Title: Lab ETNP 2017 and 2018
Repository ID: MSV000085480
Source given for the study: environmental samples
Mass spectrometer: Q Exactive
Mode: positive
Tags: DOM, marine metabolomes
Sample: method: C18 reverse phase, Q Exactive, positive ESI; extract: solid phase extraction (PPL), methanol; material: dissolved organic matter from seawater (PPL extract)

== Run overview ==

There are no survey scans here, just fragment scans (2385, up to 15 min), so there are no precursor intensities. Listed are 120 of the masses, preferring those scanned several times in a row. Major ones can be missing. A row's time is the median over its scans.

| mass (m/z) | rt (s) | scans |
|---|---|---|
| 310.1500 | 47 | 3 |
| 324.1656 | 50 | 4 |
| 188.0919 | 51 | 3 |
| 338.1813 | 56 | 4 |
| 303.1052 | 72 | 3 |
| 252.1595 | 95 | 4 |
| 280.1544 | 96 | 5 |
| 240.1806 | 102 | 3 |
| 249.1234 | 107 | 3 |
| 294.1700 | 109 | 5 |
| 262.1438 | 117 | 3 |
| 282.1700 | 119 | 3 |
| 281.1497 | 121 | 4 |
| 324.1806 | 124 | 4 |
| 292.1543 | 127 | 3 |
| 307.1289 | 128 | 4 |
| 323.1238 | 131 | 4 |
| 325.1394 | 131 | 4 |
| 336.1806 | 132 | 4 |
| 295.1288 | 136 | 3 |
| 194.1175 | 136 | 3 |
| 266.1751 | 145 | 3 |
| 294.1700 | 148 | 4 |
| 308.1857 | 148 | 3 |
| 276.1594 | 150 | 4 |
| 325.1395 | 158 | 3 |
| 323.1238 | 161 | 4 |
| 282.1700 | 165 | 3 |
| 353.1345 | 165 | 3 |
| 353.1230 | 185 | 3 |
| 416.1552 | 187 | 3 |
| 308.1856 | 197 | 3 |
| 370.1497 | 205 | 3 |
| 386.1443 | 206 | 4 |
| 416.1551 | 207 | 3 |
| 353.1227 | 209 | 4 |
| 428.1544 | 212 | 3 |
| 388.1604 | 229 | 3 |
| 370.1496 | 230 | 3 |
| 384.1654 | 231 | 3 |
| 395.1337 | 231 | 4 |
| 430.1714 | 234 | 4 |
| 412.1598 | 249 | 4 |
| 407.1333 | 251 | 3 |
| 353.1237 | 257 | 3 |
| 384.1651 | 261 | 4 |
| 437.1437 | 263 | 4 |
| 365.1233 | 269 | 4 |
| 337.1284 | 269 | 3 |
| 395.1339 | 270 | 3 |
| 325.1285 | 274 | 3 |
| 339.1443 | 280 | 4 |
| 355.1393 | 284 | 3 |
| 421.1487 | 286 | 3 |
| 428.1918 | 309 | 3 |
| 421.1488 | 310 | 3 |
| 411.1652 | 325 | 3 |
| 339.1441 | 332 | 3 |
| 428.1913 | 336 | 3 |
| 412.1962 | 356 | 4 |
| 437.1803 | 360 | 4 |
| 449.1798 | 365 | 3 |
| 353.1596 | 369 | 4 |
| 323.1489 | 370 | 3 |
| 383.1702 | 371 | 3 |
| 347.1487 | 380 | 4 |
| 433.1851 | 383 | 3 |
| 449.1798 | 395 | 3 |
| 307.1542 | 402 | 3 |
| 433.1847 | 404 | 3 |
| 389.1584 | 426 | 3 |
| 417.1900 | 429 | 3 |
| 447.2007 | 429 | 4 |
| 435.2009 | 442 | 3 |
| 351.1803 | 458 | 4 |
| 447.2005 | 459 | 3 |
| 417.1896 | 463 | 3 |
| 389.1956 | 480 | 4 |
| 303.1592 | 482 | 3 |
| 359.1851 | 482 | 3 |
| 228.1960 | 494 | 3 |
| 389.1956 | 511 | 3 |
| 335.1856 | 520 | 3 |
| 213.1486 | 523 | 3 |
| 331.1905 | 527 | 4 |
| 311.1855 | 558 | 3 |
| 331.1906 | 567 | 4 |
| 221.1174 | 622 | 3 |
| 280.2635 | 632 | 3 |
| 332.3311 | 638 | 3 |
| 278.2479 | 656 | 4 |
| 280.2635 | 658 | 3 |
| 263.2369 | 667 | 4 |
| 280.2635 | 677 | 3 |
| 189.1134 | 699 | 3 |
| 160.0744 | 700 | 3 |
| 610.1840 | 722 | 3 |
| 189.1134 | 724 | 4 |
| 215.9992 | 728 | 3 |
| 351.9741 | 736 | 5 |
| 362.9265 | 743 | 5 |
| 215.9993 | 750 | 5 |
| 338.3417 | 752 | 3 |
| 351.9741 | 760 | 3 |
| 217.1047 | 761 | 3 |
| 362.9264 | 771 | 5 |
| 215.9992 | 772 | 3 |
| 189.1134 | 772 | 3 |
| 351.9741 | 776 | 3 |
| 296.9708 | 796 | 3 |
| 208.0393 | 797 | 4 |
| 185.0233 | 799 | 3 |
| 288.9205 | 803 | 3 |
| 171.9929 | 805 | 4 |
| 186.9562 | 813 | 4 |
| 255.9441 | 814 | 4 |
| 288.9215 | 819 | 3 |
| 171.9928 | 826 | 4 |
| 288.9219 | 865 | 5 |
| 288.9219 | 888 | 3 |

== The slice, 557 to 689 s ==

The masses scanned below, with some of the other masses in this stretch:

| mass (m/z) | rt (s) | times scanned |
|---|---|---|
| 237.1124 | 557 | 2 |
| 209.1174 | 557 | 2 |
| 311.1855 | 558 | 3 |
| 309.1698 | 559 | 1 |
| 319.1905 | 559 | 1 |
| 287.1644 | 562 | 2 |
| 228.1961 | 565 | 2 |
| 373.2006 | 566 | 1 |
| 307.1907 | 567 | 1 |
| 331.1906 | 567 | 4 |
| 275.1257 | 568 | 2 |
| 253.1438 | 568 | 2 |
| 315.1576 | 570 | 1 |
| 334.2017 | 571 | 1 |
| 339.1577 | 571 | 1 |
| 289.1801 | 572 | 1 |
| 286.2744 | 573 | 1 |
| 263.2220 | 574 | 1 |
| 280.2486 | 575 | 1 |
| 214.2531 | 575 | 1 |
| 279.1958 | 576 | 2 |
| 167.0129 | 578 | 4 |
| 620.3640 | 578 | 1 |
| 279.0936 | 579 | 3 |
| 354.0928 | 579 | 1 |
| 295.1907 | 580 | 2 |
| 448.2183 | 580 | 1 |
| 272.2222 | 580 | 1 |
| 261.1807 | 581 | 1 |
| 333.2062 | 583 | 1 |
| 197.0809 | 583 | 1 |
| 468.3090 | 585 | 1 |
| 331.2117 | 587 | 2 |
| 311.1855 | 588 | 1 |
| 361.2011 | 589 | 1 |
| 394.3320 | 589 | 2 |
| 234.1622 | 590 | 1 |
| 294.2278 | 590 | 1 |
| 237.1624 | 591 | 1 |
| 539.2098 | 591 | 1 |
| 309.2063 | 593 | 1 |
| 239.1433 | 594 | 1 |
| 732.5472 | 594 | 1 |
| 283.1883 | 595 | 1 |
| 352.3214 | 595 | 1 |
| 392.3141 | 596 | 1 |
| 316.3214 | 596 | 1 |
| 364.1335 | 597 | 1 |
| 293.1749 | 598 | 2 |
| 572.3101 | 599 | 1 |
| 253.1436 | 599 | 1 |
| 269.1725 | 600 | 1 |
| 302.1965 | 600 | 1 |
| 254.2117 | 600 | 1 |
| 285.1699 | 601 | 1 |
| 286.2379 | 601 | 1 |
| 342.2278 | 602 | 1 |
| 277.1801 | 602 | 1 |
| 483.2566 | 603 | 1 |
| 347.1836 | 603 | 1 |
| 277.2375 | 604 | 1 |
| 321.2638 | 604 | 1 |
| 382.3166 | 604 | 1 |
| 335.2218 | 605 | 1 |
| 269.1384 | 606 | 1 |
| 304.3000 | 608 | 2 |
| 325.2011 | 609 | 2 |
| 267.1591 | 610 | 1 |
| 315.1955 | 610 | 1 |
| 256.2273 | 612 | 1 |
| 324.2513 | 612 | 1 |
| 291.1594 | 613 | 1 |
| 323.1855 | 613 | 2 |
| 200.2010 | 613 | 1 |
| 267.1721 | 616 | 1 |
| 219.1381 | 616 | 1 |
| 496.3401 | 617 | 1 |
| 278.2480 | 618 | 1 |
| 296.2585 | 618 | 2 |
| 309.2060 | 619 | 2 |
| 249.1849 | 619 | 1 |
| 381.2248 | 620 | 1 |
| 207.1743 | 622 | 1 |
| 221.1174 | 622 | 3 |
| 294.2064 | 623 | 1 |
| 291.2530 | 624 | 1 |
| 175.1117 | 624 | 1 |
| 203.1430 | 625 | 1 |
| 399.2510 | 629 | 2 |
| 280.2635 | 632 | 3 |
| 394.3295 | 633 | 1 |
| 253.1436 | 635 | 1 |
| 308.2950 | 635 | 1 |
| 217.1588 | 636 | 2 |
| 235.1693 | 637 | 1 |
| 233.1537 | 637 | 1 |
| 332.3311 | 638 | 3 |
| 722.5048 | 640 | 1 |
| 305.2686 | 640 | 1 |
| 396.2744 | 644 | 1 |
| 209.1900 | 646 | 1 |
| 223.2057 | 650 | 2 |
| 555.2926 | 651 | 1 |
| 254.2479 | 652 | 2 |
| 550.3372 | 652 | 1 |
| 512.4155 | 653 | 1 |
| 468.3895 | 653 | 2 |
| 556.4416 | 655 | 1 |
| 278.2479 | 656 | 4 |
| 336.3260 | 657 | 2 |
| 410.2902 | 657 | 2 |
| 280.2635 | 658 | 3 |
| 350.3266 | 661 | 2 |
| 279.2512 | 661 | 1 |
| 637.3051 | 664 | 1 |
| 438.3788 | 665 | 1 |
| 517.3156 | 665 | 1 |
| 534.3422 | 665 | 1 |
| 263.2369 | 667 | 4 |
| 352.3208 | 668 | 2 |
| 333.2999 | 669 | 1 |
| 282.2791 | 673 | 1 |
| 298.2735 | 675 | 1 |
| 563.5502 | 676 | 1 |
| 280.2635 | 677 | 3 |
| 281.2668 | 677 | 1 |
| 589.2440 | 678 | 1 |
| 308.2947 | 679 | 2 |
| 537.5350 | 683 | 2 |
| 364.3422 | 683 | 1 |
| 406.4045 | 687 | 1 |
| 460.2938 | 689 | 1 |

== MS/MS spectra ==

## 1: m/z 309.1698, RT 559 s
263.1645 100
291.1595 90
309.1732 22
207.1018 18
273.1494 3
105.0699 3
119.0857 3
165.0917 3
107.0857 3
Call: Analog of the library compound (CC(C(=O)O)=C1CCC2(C)CCC(O)C(C)C2C1=O); mass difference +42.0106, +C2H2O. 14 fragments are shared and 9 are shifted. Likely C17H24O5, observed as [M+H]+. The scaffold is a hypothesis.
Peak assignments:
- 105.0699 C8H9+
- 107.0857 C8H11+
- 119.0857 C9H11+
- 165.0917 C10H13O2+
- 263.1645 C16H23O3+
- 273.1494 C17H21O3+
- 291.1595 C17H23O4+
- 309.1732 precursor

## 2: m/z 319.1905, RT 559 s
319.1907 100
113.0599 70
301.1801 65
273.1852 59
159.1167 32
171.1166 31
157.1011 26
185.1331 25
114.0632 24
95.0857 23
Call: The ion is C19H27O4+. Estimated probability 1.00.
Peak assignments:
- 95.0857 C7H11+
- 113.0599 C6H9O2+
- 157.1011 C12H13+
- 159.1167 C12H15+
- 171.1166 C13H15+
- 185.1331 C14H17+
- 273.1852 C18H25O2+
- 301.1801 C19H25O3+
- 319.1907 precursor

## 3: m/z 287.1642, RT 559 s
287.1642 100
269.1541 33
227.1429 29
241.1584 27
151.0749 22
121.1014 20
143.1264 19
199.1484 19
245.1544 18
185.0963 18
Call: The ion is C18H23O3+. Estimated probability 1.00.
Peak assignments:
- 121.1014 C9H13+
- 151.0749 C9H11O2+
- 185.0963 C13H13O+
- 199.1484 C15H19+
- 227.1429 C16H19O+
- 241.1584 C17H21O+
- 245.1544 C16H21O2+
- 269.1541 C18H21O2+
- 287.1642 precursor

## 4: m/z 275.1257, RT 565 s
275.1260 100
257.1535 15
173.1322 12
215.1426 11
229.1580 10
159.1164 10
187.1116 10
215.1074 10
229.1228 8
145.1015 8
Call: Ion C14H20NaO4+, likely [M+Na]+ of C14H20O4; structure open. Estimated probability 0.81.
Peak assignments:
- 145.1015 C11H13+
- 159.1164 C12H15+
- 173.1322 C13H17+
- 187.1116 C13H15O+
- 215.1074 C14H15O2+
- 275.1260 precursor

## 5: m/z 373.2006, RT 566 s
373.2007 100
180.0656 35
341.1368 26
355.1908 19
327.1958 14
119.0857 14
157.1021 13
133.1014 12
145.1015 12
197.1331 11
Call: Tentative composition C22H29O5+. Estimated probability 0.65.
Peak assignments:
- 119.0857 C9H11+
- 133.1014 C10H13+
- 145.1015 C11H13+
- 157.1021 C12H13+
- 197.1331 C15H17+
- 327.1958 C21H27O3+
- 355.1908 C22H27O4+
- 373.2007 precursor

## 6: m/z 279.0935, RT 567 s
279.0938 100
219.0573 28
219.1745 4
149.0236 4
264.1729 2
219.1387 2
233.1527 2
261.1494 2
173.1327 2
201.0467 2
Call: The ion is C18H16OP+. A better scan would help confirm this.

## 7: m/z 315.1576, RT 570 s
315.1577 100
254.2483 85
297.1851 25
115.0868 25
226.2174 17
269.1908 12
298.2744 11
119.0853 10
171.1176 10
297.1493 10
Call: The ion is C19H23O4+.

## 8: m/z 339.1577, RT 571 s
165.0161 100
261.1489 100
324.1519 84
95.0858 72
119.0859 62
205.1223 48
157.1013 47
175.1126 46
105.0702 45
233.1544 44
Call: Tentative composition C19H24NaO4+. This ion alone may not settle the call. Estimated probability 0.74.
Peak assignments:
- 95.0858 C7H11+
- 105.0702 C8H9+
- 119.0859 C9H11+
- 157.1013 C12H13+
- 165.0161 C6H6NaO4+
- 175.1126 C12H15O+
- 205.1223 C13H17O2+
- 233.1544 C15H21O2+
- 261.1489 C16H21O3+

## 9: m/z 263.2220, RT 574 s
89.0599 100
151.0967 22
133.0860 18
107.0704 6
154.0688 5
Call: Tentatively 2-[2-(2-octoxyethoxy)ethoxy]ethanol, CCCCCCCCOCCOCCOCCO or a related isomer (C14H30O4, [M+H]+). Estimated probability 0.50. Likely class: Organooxygen compounds.
Peak assignments:
- 107.0704 C4H11O3+
- 151.0967 C6H15O4+
Ranked candidates for C14H30O4 [M+H]+:
- 2-[2-(2-octoxyethoxy)ethoxy]ethanol, CCCCCCCCOCCOCCOCCO: 0.20
- something else: 0.80

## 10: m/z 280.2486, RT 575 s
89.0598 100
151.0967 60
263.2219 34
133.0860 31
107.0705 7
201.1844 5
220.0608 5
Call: Appears at about the same time as scan 9, and together they fit one molecule, C14H30O4, as [M+H]+ there and [M+NH4]+ here. That would make the ion C14H34NO4+.
Peak assignments:
- 107.0705 C4H11O3+
- 151.0967 C6H15O4+
- 201.1844 C12H25O2+
- 263.2219 C14H31O4+
Ranked candidates for C14H30O4 [M+NH4]+:
- 2-[2-(2-octoxyethoxy)ethoxy]ethanol, CCCCCCCCOCCOCCOCCO: 0.43
- something else: 0.57

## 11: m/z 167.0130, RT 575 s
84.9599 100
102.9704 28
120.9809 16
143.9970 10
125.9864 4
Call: Likely inorganic or metal-containing ion. Estimated probability 0.80.

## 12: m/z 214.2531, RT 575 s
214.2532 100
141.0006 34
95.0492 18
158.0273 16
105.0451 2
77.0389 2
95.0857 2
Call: Tentative composition C14H32N+.

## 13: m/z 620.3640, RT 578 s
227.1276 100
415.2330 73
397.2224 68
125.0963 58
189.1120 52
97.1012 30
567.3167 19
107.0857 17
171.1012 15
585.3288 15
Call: Tentative composition C30H54NO12+.
Peak assignments:
- 97.1012 C7H13+
- 107.0857 C8H11+
- 125.0963 C8H13O+
- 171.1012 C9H15O3+
- 189.1120 C9H17O4+
- 227.1276 C12H19O4+
- 397.2224 C21H33O7+
- 415.2330 C21H35O8+
- 567.3167 C30H47O10+
- 585.3288 C30H49O11+

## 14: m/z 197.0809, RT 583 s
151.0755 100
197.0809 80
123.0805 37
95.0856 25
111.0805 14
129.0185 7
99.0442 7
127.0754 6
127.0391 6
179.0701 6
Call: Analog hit: 2-(hydroxymethyl)benzoic acid | O=C(O)c1ccccc1CO | [M+H]+ | delta +44.0262 | +C2H4O. (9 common, 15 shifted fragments) That gives C10H12O4 ([M+H]+). The link is tentative.
Peak assignments:
- 95.0856 C7H11+
- 99.0442 C5H7O2+
- 111.0805 C7H11O+
- 123.0805 C8H11O+
- 127.0754 C7H11O2+
- 151.0755 C9H11O2+
- 179.0701 C10H11O3+
- 197.0809 precursor

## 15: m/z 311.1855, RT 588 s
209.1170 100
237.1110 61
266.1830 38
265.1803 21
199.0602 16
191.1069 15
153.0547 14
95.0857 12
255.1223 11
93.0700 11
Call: Ion C17H27O5+, likely [M+H]+ of C17H26O5; structure open. A better scan would help confirm this. Estimated probability 0.84.
Peak assignments:
- 93.0700 C7H9+
- 95.0857 C7H11+
- 153.0547 C8H9O3+
- 191.1069 C12H15O2+
- 199.0602 C9H11O5+
- 209.1170 C12H17O3+
- 255.1223 C13H19O5+
- 265.1803 C16H25O3+

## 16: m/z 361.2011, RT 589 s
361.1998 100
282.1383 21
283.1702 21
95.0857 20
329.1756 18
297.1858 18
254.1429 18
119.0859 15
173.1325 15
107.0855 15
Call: The ion is C21H29O5+. Estimated probability 0.99.
Peak assignments:
- 95.0857 C7H11+
- 107.0855 C8H11+
- 119.0859 C9H11+
- 173.1325 C13H17+
- 283.1702 C19H23O2+
- 297.1858 C20H25O2+
- 329.1756 C20H25O4+
- 361.1998 precursor

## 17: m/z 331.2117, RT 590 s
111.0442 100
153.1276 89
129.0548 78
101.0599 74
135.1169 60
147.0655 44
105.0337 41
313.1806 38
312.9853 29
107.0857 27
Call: Ion C17H31O6+, likely [M+H]+ of C17H30O6; structure open. Estimated probability 0.95. Likely class: Fatty Acyls.
Peak assignments:
- 101.0599 C5H9O2+
- 105.0337 C7H5O+
- 107.0857 C8H11+
- 111.0442 C6H7O2+
- 129.0548 C6H9O3+
- 135.1169 C10H15+
- 147.0655 C6H11O4+
- 153.1276 C10H17O+

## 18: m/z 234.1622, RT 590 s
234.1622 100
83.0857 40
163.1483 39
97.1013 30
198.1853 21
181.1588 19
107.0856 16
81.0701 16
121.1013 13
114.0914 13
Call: Tentatively 12-chlorododecanamide, NC(=O)CCCCCCCCCCCCl or a related isomer (C12H24ClNO, [M+H]+). Estimated probability 0.68.
Peak assignments:
- 81.0701 C6H9+
- 83.0857 C6H11+
- 97.1013 C7H13+
- 107.0856 C8H11+
- 114.0914 C6H12NO+
- 121.1013 C9H13+
- 198.1853 C12H24NO+
- 234.1622 precursor

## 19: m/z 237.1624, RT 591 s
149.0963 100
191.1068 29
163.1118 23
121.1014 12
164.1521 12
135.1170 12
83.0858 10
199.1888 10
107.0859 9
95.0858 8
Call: Low-mass fragments fit 135.1170 C10H15+, 121.1014 C9H13+, 107.0859 C8H11+, 95.0858 C7H11+, 83.0858 C6H11+.

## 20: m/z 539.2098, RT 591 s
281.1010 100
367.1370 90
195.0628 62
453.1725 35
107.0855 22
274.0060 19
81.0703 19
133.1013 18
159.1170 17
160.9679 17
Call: Low-mass fragments fit 159.1170 C12H15+, 133.1013 C10H13+, 107.0855 C8H11+, 81.0703 C6H9+.

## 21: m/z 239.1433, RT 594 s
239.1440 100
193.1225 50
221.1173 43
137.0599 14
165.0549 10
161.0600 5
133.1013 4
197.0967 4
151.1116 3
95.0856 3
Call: Tentative composition C17H19O+. A better scan would help confirm this. Some main peaks are unassigned, so the spectrum may be mixed.

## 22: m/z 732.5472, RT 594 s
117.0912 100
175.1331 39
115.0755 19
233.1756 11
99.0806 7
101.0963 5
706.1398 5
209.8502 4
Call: [M+NH4]+ of C36H74O13, probably PPG (12), CC(O)COC(C)COC(C)COC(C)COC(C)COC(C)COC(C)COC(C)COC(C)COC(C)COC(C)COC(C)CO. Estimated probability 0.89. Likely class: Organooxygen compounds.
Peak assignments:
- 99.0806 C6H11O+
- 101.0963 C6H13O+
- 115.0755 C6H11O2+
- 117.0912 C6H13O2+
- 175.1331 C9H19O3+
- 233.1756 C12H25O4+
Ranked candidates for C36H74O13 [M+NH4]+:
- PPG (12), CC(O)COC(C)COC(C)COC(C)COC(C)COC(C)COC(C)COC(C)COC(C)COC(C)COC(C)COC(C)CO: 0.89
- something else: 0.11

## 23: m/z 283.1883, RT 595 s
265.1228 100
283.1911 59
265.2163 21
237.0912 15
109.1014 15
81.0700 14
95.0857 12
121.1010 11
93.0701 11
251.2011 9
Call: Low-mass fragments fit 121.1010 C9H13+, 81.0700 C6H9+.

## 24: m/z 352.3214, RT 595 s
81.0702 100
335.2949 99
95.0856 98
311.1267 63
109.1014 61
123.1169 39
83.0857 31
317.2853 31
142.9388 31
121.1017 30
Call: Ion C22H42NO2+, likely [M+NH4]+ of C22H38O2; structure open. Estimated probability 0.77.
Peak assignments:
- 81.0702 C6H9+
- 83.0857 C6H11+
- 95.0856 C7H11+
- 109.1014 C8H13+
- 121.1017 C9H13+
- 123.1169 C9H15+
- 335.2949 C22H39O2+

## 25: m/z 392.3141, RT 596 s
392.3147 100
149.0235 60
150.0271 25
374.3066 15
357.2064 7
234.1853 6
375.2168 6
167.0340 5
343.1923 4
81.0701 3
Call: Low-mass fragments fit 81.0701 C6H9+.

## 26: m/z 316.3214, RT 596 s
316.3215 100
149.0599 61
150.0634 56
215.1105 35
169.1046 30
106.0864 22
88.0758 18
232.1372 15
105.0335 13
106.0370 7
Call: The ion is C19H42NO2+. A better scan would help confirm this.

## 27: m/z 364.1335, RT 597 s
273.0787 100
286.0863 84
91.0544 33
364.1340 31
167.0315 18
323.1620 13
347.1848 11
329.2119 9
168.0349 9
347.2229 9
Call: Tentative composition C25H18NO2+. Estimated probability 0.62.
Peak assignments:
- 91.0544 C7H7+
- 273.0787 C18H11NO2+•
- 286.0863 C19H12NO2+
- 364.1340 precursor

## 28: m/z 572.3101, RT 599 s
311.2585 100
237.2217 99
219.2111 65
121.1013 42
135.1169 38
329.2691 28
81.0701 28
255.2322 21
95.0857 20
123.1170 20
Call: Probably SQMG 16:1, C25H46O11S, as [M+NH4]+. Estimated probability 0.79.
Peak assignments:
- 81.0701 C6H9+
- 95.0857 C7H11+
- 121.1013 C9H13+
- 123.1170 C9H15+
- 135.1169 C10H15+
- 219.2111 C16H27+
- 237.2217 C16H29O+
- 255.2322 C16H31O2+
- 311.2585 C19H35O3+
- 329.2691 C19H37O4+

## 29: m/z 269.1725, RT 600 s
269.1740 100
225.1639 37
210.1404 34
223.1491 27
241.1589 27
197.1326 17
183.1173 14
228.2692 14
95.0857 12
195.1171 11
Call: Unknown.

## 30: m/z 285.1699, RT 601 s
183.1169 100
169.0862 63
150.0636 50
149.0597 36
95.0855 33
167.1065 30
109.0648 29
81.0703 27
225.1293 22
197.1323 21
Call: Ion C15H25O5+, likely [M+H]+ of C15H24O5; structure open. Estimated probability 0.76.
Peak assignments:
- 81.0703 C6H9+
- 95.0855 C7H11+
- 109.0648 C7H9O+
- 149.0597 C9H9O2+
- 167.1065 C10H15O2+
- 169.0862 C9H13O3+
- 183.1169 C14H15+

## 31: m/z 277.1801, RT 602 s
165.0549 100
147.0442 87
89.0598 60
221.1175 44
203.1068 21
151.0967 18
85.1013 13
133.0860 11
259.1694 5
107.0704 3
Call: Tentatively 3,5-Di-tert-butyl-4-hydroxycinnamic acid, (E)-, CC(C)(C)c1cc(C=CC(=O)O)cc(C(C)(C)C)c1O or a related isomer (C17H24O3, [M+H]+). Estimated probability 0.50.
Peak assignments:
- 85.1013 C6H13+
- 147.0442 C9H7O2+
- 165.0549 C9H9O3+
- 203.1068 C13H15O2+
- 221.1175 C13H17O3+
- 259.1694 C17H23O2+
Ranked candidates for C17H24O3 [M+H]+:
- 3,5-Di-tert-butyl-4-hydroxycinnamic acid, (E)-, CC(C)(C)c1cc(C=CC(=O)O)cc(C(C)(C)C)c1O: 0.17
- something else: 0.83

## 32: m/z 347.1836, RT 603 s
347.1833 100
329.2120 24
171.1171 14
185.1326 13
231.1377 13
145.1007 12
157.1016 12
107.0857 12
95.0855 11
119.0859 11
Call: Tentative composition C18H28NaO5+. A better scan would help confirm this. Estimated probability 0.71.
Peak assignments:
- 95.0855 C7H11+
- 107.0857 C8H11+
- 119.0859 C9H11+
- 145.1007 C11H13+
- 157.1016 C12H13+
- 171.1171 C13H15+
- 185.1326 C14H17+
- 231.1377 C15H19O2+
- 347.1833 precursor

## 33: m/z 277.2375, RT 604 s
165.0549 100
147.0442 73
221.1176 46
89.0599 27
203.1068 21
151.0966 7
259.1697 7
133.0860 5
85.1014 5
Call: The ion is C15H33O4+. Some main peaks are unassigned, so the spectrum may be mixed.

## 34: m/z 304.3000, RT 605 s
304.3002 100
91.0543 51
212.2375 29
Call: Benzododecinium, CCCCCCCCCCCC[N+](C)(C)Cc1ccccc1 or a close isomer (C21H38N, [M]+). Estimated probability 0.97. Likely class: Benzene and substituted derivatives.
Peak assignments:
- 91.0543 C7H7+
- 212.2375 C14H30N+
- 304.3002 precursor

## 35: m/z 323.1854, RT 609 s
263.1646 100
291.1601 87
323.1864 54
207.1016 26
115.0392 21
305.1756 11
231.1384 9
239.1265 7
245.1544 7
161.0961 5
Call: Ion C18H27O5+, likely [M+H]+ of C18H26O5; structure open. Estimated probability 0.94.
Peak assignments:
- 115.0392 C5H7O3+
- 161.0961 C11H13O+
- 207.1016 C12H15O3+
- 231.1384 C15H19O2+
- 245.1544 C16H21O2+
- 263.1646 C16H23O3+
- 291.1601 C17H23O4+
- 305.1756 C18H25O4+
- 323.1864 precursor

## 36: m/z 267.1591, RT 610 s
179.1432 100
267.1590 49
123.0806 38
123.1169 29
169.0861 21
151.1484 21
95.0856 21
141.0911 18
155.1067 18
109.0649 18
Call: The ion is C15H23O4+. Estimated probability 1.00.
Peak assignments:
- 95.0856 C7H11+
- 109.0649 C7H9O+
- 123.0806 C8H11O+
- 123.1169 C9H15+
- 141.0911 C8H13O2+
- 151.1484 C11H19+
- 155.1067 C9H15O2+
- 169.0861 C9H13O3+
- 179.1432 C12H19O+
- 267.1590 precursor

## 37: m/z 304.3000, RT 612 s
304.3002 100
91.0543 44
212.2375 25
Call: Benzododecinium, CCCCCCCCCCCC[N+](C)(C)Cc1ccccc1 or a close isomer (C21H38N, [M]+). Estimated probability 0.97. Likely class: Benzene and substituted derivatives.
Peak assignments:
- 91.0543 C7H7+
- 212.2375 C14H30N+
- 304.3002 precursor

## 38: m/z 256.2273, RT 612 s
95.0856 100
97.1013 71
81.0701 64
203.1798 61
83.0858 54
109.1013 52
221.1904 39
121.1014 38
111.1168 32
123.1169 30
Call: The ion is C15H30NO2+. Estimated probability 0.99.
Peak assignments:
- 81.0701 C6H9+
- 83.0858 C6H11+
- 95.0856 C7H11+
- 97.1013 C7H13+
- 109.1013 C8H13+
- 111.1168 C8H15+
- 121.1014 C9H13+
- 123.1169 C9H15+
- 203.1798 C15H23+
- 221.1904 C15H25O+

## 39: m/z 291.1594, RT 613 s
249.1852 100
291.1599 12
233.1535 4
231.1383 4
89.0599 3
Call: The ion is C17H23O4+. A better scan would help confirm this. Some main peaks are unassigned, so the spectrum may be mixed.

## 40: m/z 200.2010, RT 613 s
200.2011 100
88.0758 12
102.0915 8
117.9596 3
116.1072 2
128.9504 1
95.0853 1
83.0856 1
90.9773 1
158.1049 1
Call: Ion C12H26NO+, likely [M+H]+ of C12H25NO; structure open. Estimated probability 0.98.
Peak assignments:
- 83.0856 C6H11+
- 88.0758 C4H10NO+
- 95.0853 C7H11+
- 102.0915 C5H12NO+
- 116.1072 C6H14NO+
- 200.2011 precursor
Ranked candidates for C12H25NO [M+H]+:
- Dodecanamide, CCCCCCCCCCCC(N)=O: 0.44
- N,N-Dimethyldecanamide, CCCCCCCCCC(=O)N(C)C: 0.05
- something else: 0.51

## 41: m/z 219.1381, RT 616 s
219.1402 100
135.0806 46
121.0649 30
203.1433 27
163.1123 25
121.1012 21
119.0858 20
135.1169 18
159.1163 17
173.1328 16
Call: The ion is C14H19O2+. Estimated probability 1.00.
Peak assignments:
- 119.0858 C9H11+
- 121.0649 C8H9O+
- 121.1012 C9H13+
- 135.0806 C9H11O+
- 135.1169 C10H15+
- 159.1163 C12H15+
- 163.1123 C11H15O+
- 173.1328 C13H17+
- 219.1402 precursor

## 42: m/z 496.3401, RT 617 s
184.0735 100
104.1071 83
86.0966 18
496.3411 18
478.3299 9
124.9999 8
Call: Fragments are those of a lysophosphatidylcholine. Mass fits LPC 16:0, C24H50NO7P, as [M+H]+.
Peak assignments:
- 86.0966 C5H12N+
- 104.1071 C5H14NO+
- 124.9999 C2H6O4P+
- 184.0735 C5H15NO4P+
- 478.3299 C24H49NO6P+
- 496.3411 precursor

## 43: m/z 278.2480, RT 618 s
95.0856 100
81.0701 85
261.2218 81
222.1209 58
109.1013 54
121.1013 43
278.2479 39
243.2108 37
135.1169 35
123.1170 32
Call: The ion is C18H32NO+. Estimated probability 0.96.
Peak assignments:
- 81.0701 C6H9+
- 95.0856 C7H11+
- 109.1013 C8H13+
- 121.1013 C9H13+
- 123.1170 C9H15+
- 135.1169 C10H15+
- 243.2108 C18H27+
- 261.2218 C18H29O+
- 278.2479 precursor

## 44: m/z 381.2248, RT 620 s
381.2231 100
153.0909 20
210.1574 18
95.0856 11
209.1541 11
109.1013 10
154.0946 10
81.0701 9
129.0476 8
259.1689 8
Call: Ion C19H34NaO6+, likely [M+Na]+ of C19H34O6; structure open. Estimated probability 0.90. Likely class: Fatty Acyls. This ion alone may not settle the call.
Peak assignments:
- 81.0701 C6H9+
- 95.0856 C7H11+
- 109.1013 C8H13+
- 153.0909 C9H13O2+
- 209.1541 C13H21O2+
- 259.1689 C17H23O2+
- 381.2231 precursor

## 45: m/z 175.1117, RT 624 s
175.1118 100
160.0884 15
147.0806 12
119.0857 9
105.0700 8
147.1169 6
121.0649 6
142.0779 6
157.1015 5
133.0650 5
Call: The ion is C12H15O+. Estimated probability 1.00.
Peak assignments:
- 105.0700 C8H9+
- 119.0857 C9H11+
- 121.0649 C8H9O+
- 133.0650 C9H9O+
- 142.0779 C11H10+•
- 147.0806 C10H11O+
- 147.1169 C11H15+
- 157.1015 C12H13+
- 160.0884 C11H12O+•
- 175.1118 precursor

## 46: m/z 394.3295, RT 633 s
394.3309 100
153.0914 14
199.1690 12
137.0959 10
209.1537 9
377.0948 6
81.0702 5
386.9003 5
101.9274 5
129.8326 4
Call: The ion is C22H45NNaO3+. This ion alone may not settle the call. Estimated probability 0.91.
Peak assignments:
- 81.0702 C6H9+
- 137.0959 C9H13O+
- 153.0914 C9H13O2+
- 199.1690 C12H23O2+
- 209.1537 C13H21O2+
- 394.3309 precursor

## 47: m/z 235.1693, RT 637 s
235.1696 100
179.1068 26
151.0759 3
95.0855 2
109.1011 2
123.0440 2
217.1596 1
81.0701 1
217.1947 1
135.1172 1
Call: Ion C15H23O2+, likely [M+H]+ of C15H22O2; structure open. Estimated probability 0.85.
Peak assignments:
- 81.0701 C6H9+
- 95.0855 C7H11+
- 109.1011 C8H13+
- 123.0440 C7H7O2+
- 135.1172 C10H15+
- 151.0759 C9H11O2+
- 179.1068 C11H15O2+
- 217.1596 C15H21O+
- 235.1696 precursor
Ranked candidates for C15H22O2 [M+H]+:
- 3,5-Ditert-butyl-4-hydroxybenzaldehyde, CC(C)(C)c1cc(C=O)cc(C(C)(C)C)c1O: 0.45
- 3,5-Di-tert-butylsalicylaldehyde, CC(C)(C)c1cc(C=O)c(O)c(C(C)(C)C)c1: 0.07
- something else: 0.48

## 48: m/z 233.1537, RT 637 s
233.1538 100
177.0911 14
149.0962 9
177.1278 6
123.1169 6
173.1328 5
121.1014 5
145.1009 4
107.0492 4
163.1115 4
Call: The ion is C15H21O2+. Estimated probability 1.00.
Peak assignments:
- 107.0492 C7H7O+
- 121.1014 C9H13+
- 123.1169 C9H15+
- 145.1009 C11H13+
- 149.0962 C10H13O+
- 163.1115 C11H15O+
- 173.1328 C13H17+
- 177.0911 C11H13O2+
- 177.1278 C12H17O+
- 233.1538 precursor

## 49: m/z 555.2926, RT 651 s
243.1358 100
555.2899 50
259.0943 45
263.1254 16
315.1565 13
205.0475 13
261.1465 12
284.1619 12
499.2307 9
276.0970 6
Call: Ion C30H44NaO8+, likely [M+Na]+ of C30H44O8; structure open. A better scan would help confirm this. Estimated probability 0.90.
Peak assignments:
- 205.0475 C9H10NaO4+
- 243.1358 C14H20NaO2+
- 259.0943 C13H16NaO4+
- 261.1465 C14H22NaO3+
- 263.1254 C13H20NaO4+
- 284.1619 C15H24O5+•
- 315.1565 C17H24NaO4+
- 499.2307 C26H36NaO8+
- 555.2899 precursor

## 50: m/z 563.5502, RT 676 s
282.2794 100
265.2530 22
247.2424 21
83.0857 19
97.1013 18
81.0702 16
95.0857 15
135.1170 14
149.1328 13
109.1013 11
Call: The ion is C36H71N2O2+. Estimated probability 1.00. Likely class: Fatty Acyls.
Peak assignments:
- 81.0702 C6H9+
- 83.0857 C6H11+
- 95.0857 C7H11+
- 97.1013 C7H13+
- 109.1013 C8H13+
- 135.1170 C10H15+
- 149.1328 C11H17+
- 247.2424 C18H31+
- 265.2530 C18H33O+
- 282.2794 C18H36NO+

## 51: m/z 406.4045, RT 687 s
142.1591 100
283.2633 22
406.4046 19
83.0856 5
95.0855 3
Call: The ion is C27H52NO+. Estimated probability 1.00. Likely class: Fatty Acyls.
Peak assignments:
- 83.0856 C6H11+
- 142.1591 C9H20N+
- 406.4046 precursor

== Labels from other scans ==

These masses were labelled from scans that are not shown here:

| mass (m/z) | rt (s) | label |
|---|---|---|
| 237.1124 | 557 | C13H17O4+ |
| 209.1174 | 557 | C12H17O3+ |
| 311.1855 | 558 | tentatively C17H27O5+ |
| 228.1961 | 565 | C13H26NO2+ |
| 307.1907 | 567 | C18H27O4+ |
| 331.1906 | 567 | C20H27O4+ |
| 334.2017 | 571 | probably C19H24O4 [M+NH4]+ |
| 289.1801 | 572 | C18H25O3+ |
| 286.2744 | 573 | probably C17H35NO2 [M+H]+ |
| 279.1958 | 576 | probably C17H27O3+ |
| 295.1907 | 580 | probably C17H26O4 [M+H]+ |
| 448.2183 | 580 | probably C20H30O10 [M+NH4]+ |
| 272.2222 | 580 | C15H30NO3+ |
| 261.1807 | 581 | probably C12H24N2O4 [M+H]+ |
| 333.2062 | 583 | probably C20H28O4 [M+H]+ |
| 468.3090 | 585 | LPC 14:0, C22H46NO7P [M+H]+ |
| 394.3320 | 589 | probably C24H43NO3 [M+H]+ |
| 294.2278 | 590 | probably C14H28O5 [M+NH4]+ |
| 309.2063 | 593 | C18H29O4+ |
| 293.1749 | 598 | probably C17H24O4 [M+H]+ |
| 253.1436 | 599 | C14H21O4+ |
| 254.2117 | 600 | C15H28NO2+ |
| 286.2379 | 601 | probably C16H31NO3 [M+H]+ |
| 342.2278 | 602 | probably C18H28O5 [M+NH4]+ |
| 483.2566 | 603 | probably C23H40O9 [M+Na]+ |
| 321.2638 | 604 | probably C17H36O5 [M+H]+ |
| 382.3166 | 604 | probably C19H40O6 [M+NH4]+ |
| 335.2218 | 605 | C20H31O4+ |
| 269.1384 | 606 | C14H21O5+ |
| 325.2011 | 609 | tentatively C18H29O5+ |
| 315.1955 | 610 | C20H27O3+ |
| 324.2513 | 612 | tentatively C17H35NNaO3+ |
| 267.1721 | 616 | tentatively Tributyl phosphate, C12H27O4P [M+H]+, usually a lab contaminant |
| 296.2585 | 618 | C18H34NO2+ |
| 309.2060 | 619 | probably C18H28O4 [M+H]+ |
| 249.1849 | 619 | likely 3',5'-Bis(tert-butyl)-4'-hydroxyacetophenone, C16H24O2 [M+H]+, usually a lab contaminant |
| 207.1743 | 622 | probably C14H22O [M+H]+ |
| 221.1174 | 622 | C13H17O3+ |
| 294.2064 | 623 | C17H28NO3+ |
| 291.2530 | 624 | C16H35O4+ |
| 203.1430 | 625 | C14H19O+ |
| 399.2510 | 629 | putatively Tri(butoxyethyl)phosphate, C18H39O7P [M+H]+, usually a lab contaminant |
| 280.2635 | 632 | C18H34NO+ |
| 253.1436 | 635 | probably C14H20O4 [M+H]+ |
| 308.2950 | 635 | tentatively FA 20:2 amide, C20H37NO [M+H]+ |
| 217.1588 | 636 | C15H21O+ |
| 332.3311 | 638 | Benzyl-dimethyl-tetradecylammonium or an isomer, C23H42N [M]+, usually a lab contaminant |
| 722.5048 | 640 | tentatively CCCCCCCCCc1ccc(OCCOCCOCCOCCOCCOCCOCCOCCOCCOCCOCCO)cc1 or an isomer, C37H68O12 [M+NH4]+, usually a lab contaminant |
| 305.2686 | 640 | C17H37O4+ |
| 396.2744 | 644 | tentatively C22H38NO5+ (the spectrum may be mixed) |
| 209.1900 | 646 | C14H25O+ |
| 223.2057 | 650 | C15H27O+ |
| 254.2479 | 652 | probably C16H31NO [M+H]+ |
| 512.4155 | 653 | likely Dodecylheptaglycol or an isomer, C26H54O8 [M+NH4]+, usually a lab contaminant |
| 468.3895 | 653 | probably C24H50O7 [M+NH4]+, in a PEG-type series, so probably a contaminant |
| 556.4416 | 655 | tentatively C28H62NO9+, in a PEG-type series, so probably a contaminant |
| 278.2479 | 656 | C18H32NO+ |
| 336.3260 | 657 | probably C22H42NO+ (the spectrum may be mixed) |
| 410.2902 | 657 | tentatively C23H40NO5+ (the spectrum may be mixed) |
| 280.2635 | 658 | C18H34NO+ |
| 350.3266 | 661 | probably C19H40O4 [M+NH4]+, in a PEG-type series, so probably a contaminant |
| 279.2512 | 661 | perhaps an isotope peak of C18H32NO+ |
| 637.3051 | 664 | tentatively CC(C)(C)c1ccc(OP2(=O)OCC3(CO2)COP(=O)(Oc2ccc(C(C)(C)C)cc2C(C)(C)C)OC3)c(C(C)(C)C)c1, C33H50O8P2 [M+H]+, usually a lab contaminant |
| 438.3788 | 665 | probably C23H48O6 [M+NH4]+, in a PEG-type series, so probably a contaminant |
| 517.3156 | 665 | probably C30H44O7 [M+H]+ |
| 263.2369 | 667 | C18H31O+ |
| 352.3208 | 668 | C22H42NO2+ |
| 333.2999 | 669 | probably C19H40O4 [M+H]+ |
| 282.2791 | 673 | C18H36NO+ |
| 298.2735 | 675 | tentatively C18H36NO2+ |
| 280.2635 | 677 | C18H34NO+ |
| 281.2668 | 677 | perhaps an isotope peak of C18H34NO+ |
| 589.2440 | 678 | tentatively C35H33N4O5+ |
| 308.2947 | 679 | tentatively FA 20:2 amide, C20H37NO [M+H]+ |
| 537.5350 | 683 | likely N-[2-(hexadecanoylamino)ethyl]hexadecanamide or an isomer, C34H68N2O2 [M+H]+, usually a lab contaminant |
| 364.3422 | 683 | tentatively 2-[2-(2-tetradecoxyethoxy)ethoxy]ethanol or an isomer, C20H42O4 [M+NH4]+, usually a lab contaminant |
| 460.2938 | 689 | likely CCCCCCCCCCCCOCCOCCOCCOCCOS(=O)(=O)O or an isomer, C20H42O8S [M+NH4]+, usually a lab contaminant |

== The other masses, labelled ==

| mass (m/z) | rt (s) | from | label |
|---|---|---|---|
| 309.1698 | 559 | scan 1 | probably C17H24O5 [M+H]+ |
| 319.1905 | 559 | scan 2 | C19H27O4+ |
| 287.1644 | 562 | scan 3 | C18H23O3+ |
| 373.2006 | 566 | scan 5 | tentatively C22H29O5+ |
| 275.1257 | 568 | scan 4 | probably C14H20O4 [M+Na]+ |
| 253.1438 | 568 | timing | probably [M+H]+ of the molecule that gives 275.1257 (C14H20O4) |
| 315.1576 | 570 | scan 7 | probably C19H23O4+ |
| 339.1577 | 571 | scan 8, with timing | probably [M+Na]+ of the molecule that gives 334.2017 (C19H24O4) |
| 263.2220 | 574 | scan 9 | tentatively 2-[2-(2-octoxyethoxy)ethoxy]ethanol or an isomer, C14H30O4 [M+H]+, usually a lab contaminant |
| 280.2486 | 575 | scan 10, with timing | probably [M+NH4]+ of the molecule that gives 263.2220 (tentatively 2-[2-(2-octoxyethoxy)ethoxy]ethanol or an isomer), usually a lab contaminant |
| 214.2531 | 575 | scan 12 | tentatively C14H32N+ |
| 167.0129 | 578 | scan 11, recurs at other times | probably an inorganic or metal-containing ion (perhaps background, or a peak's tail) |
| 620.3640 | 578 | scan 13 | tentatively C30H54NO12+ |
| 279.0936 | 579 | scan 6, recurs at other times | probably C18H16OP+ (perhaps background, or a peak's tail) |
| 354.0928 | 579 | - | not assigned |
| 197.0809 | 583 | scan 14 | probably C10H12O4 [M+H]+ |
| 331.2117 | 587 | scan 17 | probably C17H30O6 [M+H]+ |
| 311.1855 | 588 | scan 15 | probably C17H26O5 [M+H]+ |
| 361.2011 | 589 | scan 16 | C21H29O5+ |
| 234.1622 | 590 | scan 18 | tentatively 12-chlorododecanamide or an isomer, C12H24ClNO [M+H]+ |
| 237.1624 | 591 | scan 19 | not assigned |
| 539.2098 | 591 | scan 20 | not assigned |
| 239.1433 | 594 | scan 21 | tentatively C17H19O+ (the spectrum may be mixed) |
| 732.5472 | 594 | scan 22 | likely PPG (12), C36H74O13 [M+NH4]+, usually a lab contaminant |
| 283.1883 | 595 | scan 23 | not assigned |
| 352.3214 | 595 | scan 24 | probably C22H38O2 [M+NH4]+ |
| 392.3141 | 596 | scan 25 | not assigned |
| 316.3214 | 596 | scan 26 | probably C19H42NO2+ |
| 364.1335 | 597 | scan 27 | tentatively C25H18NO2+ |
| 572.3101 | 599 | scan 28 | likely SQMG 16:1, C25H46O11S [M+NH4]+ |
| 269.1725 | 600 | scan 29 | not assigned |
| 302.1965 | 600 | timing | probably [M+NH4]+ of the molecule that gives 285.1699 (C15H24O5) |
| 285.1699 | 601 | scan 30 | probably C15H24O5 [M+H]+ |
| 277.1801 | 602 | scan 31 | tentatively 3,5-Di-tert-butyl-4-hydroxycinnamic acid, (E)- or an isomer, C17H24O3 [M+H]+, usually a lab contaminant |
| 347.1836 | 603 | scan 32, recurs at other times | tentatively C18H28NaO5+ (perhaps background, or a peak's tail) |
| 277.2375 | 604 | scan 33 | probably C15H33O4+ (the spectrum may be mixed) |
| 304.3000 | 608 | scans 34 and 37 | Benzododecinium or an isomer, C21H38N [M]+, usually a lab contaminant |
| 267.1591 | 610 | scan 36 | C15H23O4+ |
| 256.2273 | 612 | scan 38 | C15H30NO2+ |
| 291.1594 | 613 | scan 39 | probably C17H23O4+ (the spectrum may be mixed) |
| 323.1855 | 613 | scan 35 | probably C18H26O5 [M+H]+ |
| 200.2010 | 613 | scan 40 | probably C12H25NO [M+H]+ |
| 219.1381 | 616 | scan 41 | C14H19O2+ |
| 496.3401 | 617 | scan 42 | LPC 16:0, C24H50NO7P [M+H]+ |
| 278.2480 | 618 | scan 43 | C18H32NO+ |
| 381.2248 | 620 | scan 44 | probably C19H34O6 [M+Na]+ |
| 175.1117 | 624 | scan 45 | C12H15O+ |
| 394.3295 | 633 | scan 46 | probably C22H45NNaO3+ |
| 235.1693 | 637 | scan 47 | probably C15H22O2 [M+H]+ |
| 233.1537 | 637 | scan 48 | C15H21O2+ |
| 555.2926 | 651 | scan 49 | probably C30H44O8 [M+Na]+ |
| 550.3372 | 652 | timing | probably [M+NH4]+ of the molecule that gives 555.2926 (C30H44O8) |
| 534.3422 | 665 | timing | probably [M+NH4]+ of the molecule that gives 517.3156 (C30H44O7) |
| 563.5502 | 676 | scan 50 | C36H71N2O2+ |
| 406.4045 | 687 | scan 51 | C27H52NO+ |

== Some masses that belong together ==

- At 568 s, 2 masses probably come from one molecule, C14H20O4: 275.1257 [M+Na]+ and 253.1438 [M+H]+.
- At 571 s, 2 masses probably come from one molecule, C19H24O4: 334.2017 [M+NH4]+ and 339.1577 [M+Na]+.
- At 574 s, 2 masses probably come from one molecule, tentatively 2-[2-(2-octoxyethoxy)ethoxy]ethanol or an isomer (C14H30O4), usually a lab contaminant: 263.2220 [M+H]+ and 280.2486 [M+NH4]+.
- At 601 s, 2 masses probably come from one molecule, C15H24O5: 285.1699 [M+H]+ and 302.1965 [M+NH4]+.
- At 651 s, 2 masses probably come from one molecule, C30H44O8: 555.2926 [M+Na]+ and 550.3372 [M+NH4]+.
- At 665 s, 2 masses probably come from one molecule, C30H44O7: 517.3156 [M+H]+ and 534.3422 [M+NH4]+.